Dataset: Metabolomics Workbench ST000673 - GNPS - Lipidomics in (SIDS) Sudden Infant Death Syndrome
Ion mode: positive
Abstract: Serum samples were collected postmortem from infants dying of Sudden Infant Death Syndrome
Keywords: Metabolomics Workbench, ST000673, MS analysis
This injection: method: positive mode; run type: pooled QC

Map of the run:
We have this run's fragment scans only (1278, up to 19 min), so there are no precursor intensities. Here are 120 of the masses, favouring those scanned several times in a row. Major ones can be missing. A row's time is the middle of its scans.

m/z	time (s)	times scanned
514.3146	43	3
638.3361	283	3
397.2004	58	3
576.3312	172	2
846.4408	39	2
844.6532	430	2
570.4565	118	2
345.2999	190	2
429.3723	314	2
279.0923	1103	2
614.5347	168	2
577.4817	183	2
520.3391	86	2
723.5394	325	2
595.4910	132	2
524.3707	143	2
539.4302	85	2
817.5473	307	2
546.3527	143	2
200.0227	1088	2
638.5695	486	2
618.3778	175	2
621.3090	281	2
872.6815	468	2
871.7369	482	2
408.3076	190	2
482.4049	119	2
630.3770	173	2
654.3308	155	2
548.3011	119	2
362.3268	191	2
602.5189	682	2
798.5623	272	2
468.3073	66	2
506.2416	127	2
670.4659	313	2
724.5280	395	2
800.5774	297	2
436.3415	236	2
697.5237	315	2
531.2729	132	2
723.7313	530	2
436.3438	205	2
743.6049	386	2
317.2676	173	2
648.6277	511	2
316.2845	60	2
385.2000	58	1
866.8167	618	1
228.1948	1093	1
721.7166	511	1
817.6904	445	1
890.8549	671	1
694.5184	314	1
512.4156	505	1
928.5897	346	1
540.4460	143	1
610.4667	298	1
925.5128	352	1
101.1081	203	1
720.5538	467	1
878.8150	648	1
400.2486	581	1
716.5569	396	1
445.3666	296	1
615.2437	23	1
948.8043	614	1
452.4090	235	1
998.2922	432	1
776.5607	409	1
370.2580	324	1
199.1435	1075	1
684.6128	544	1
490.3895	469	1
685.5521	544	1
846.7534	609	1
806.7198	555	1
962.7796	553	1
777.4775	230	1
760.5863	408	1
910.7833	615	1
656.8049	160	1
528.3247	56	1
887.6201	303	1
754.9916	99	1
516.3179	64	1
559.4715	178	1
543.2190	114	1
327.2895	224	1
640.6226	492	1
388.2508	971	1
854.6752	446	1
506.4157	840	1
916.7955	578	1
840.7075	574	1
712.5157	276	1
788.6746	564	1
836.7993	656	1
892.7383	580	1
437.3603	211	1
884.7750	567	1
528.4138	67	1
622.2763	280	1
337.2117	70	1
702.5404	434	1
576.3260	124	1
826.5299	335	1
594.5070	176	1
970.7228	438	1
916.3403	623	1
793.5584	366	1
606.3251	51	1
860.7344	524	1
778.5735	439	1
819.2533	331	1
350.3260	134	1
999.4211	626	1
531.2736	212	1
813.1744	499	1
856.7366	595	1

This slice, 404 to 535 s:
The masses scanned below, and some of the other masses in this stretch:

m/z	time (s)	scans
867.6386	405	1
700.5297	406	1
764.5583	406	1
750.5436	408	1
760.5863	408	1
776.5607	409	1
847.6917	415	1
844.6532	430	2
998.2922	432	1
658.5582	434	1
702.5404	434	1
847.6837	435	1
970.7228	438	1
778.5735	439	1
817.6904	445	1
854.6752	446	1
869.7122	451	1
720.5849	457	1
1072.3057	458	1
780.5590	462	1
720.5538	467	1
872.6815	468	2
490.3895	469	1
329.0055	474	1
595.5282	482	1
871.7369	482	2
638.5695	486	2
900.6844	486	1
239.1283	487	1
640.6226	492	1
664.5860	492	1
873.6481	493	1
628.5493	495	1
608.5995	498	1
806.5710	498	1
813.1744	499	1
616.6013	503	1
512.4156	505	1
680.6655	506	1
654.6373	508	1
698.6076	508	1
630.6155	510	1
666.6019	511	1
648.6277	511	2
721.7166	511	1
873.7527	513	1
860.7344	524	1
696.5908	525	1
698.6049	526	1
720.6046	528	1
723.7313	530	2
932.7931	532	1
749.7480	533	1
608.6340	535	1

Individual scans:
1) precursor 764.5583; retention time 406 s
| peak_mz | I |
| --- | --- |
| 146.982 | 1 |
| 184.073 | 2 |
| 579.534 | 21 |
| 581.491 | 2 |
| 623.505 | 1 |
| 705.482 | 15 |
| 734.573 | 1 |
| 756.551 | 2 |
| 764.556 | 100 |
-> Tentatively the lipid PC O-34:3 (C42H80NO7P, [M+Na]+). Another ion of the same compound would help confirm this. (p = 0.53)

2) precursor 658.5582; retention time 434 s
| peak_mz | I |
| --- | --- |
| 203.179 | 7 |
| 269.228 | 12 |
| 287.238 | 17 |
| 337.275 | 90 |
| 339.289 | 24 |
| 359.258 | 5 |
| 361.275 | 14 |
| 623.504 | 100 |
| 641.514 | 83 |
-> Formula candidates: C45H72NO2+ 0.11.

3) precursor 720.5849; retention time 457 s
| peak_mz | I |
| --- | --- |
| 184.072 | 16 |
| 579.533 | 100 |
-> Formula candidates: C40H83NO7P+ 0.30.

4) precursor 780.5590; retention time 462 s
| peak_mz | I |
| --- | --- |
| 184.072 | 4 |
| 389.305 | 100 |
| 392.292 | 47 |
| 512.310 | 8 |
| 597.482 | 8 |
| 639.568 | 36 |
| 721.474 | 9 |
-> Assigned ions: 392.292 C20H43NO4P+, 389.305 C25H41O3+. C44H79NO8P+; most likely C44H78NO8P as [M+H]+. No structure assigned. (p = 0.79)

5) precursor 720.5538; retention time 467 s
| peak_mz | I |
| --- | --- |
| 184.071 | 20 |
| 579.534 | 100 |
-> Precursor loses C2H8NO4P to 579.534. Tentative composition C39H79NO8P+. (p = 0.88) Likely class: Glycerophospholipids.

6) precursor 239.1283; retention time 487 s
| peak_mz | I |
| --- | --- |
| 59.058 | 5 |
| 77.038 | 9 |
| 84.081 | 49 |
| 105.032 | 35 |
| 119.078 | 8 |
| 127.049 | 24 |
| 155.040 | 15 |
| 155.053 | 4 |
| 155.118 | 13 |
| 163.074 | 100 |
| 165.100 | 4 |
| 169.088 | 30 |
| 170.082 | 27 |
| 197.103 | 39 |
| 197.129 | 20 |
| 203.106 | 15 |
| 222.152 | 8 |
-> Small ions: 170.082 C8H12NO3+, 84.081 C5H10N+, 77.038 C6H5+. Commonly read as 84.081 (lysine or pipecolate immonium), though other structures fit.

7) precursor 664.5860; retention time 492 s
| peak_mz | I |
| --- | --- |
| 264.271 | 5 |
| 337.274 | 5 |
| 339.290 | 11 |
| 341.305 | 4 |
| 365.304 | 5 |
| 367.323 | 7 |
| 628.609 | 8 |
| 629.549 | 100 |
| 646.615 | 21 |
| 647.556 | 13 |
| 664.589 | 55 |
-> Tentative composition C41H78NO5+.

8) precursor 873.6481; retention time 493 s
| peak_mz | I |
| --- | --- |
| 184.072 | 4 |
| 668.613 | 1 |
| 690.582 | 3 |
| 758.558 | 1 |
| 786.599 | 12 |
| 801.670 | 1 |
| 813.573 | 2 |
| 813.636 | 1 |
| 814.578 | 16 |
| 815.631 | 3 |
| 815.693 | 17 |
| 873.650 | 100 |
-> Precursor loses C3H9N to 814.578. Tentative composition C50H92NNaO7P+. What was isolated is the M+1 isotope of that ion.

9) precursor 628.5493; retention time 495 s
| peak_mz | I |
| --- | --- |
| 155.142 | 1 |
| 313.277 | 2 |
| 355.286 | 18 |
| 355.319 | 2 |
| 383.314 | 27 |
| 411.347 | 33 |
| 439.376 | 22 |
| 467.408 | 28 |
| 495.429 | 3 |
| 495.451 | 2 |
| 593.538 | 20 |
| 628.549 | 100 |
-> Peaks explained: 467.408 C29H55O4+, 439.376 C27H51O4+, 411.347 C25H47O4+, 383.314 C23H43O4+. Ion formula C37H74NO6+; adduct and structure open. (p = 1.00) Likely class: Glycerolipids.

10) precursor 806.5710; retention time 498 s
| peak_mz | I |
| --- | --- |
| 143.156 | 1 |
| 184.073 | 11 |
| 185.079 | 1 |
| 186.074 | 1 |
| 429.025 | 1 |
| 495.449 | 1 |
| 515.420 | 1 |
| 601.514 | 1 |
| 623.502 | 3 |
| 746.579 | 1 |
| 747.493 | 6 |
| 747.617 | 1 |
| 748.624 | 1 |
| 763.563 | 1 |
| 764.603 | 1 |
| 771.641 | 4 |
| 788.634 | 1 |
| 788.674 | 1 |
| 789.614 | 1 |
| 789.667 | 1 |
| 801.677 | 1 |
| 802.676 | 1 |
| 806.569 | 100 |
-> Assigned product ions: 763.563 C45H80O7P+, 747.493 C43H72O8P+, 515.420 C30H60O4P+, 184.073 C5H15NO4P+. Lipid PC 38:6 (C46H80NO8P, [M+H]+); chains and positions are not fixed. (p = 0.95)

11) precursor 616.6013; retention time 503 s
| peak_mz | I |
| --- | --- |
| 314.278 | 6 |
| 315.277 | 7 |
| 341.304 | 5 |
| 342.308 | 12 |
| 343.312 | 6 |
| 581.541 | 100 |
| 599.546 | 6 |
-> Ion formula C41H78NO2+; adduct and structure open. Another ion of the same compound would help confirm this. Much of the strong signal is not assigned to this ion.

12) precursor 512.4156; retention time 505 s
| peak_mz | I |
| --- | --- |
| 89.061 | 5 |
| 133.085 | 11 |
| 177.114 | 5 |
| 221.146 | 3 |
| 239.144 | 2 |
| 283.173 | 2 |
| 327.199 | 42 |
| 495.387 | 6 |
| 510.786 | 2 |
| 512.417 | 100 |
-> Tentative composition C26H58NO8+. The call may need more than this one scan. (p = 0.68).
Structure candidates for C26H54O8 [M+NH4]+, most likely first: Dodecylheptaglycol, CCCCCCCCCCCCOCCOCCOCCOCCOCCOCCOCCO (0.39); other (0.61)

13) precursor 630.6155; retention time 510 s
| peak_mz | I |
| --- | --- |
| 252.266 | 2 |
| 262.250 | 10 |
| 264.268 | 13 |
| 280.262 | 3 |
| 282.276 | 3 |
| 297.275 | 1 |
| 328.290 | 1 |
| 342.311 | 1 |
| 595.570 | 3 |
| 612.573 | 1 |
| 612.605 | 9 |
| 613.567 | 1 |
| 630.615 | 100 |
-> Assigned product ions: 612.605 C42H78NO+, 280.262 C18H34NO+, 264.268 C18H34N+. Formula only (level 4): ion C42H80NO2+; adduct uncertain.

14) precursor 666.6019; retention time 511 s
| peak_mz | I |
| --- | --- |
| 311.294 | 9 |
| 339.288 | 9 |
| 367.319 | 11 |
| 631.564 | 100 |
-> Fragments: 631.564 C41H75O4+, 367.319 C23H43O3+, 339.288 C21H39O3+. C41H80NO5+; most likely C41H76O5 as [M+NH4]+. No structure assigned. (p = 0.99)

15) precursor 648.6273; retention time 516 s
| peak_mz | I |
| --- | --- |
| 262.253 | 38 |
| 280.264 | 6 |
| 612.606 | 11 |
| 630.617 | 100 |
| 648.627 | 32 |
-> C42H82NO3+; most likely C42H81NO3 as [M+H]+. No structure assigned. (p = 0.99) Likely class: Sphingolipids.

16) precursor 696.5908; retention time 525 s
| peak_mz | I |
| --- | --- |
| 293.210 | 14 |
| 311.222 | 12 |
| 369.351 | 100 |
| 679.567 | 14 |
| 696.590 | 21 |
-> C45H78NO4+; most likely C45H74O4 as [M+NH4]+. No structure assigned. (p = 0.99)

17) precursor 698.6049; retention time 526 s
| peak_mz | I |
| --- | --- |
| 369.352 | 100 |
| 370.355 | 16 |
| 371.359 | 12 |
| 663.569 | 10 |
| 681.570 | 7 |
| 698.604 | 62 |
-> C45H80NO4+; most likely C45H76O4 as [M+NH4]+. No structure assigned. (p = 0.93)

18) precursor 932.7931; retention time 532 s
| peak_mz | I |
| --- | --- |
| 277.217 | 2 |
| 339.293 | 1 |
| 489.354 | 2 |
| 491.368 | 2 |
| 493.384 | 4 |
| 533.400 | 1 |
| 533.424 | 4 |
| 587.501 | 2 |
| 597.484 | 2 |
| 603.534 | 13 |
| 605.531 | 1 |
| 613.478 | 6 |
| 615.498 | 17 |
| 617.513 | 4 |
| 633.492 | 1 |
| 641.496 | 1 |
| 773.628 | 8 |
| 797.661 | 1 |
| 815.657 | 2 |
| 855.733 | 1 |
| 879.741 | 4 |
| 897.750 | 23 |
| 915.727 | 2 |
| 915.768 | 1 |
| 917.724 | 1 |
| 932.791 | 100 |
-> Tentative composition C57H106NO8+.

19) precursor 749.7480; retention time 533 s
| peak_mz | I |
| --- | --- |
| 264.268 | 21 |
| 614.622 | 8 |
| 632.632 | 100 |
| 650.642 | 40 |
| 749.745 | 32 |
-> Fragments: 650.642 C42H84NO3+, 632.632 C42H82NO2+, 264.268 C18H34N+. Lipid Cer 48:2;O2 (C48H93NO3, [M+NH4]+); chains and positions are not fixed. (p = 0.91)

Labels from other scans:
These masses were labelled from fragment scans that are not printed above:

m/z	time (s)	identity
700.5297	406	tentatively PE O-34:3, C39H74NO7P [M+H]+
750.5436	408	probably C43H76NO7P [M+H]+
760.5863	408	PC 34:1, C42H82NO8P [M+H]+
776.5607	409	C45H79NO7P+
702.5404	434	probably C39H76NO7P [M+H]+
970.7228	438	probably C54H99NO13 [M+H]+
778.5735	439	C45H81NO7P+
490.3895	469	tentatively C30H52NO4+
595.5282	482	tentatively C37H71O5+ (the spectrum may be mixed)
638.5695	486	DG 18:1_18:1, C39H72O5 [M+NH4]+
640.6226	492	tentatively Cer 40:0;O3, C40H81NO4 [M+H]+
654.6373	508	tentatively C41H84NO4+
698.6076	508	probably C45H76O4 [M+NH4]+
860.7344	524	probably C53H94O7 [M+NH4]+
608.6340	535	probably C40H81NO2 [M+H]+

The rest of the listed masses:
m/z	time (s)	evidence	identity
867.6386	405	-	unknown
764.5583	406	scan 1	tentatively PC O-34:3, C42H80NO7P [M+Na]+
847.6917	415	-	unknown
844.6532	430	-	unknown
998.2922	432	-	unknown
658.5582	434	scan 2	unknown
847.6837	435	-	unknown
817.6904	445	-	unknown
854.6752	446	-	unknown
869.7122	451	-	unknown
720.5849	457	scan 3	unknown
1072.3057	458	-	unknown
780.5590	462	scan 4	probably C44H78NO8P [M+H]+
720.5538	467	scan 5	tentatively C39H79NO8P+
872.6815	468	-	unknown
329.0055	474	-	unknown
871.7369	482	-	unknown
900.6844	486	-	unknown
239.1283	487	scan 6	unknown
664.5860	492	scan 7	tentatively C41H78NO5+
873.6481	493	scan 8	perhaps an isotope peak of C50H92NNaO7P+
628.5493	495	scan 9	C37H74NO6+
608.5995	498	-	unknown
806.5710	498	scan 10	PC 38:6, C46H80NO8P [M+H]+
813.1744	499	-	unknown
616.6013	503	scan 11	probably C41H78NO2+ (the spectrum may be mixed)
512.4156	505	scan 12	tentatively C26H58NO8+
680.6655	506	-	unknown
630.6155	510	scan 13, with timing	probably [M+H-H2O]+ of the molecule that gives 648.6277 (C42H81NO3)
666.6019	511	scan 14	probably C41H76O5 [M+NH4]+
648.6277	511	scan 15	probably C42H81NO3 [M+H]+
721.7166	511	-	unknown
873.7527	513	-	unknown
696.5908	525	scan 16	probably C45H74O4 [M+NH4]+
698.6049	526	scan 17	probably C45H76O4 [M+NH4]+
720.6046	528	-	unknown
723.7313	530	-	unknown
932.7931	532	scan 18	tentatively C57H106NO8+
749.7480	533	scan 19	Cer 48:2;O2, C48H93NO3 [M+NH4]+

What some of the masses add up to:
- At 511 s, 2 masses probably come from one molecule, C42H81NO3: 648.6277 [M+H]+ and 630.6155 [M+H-H2O]+.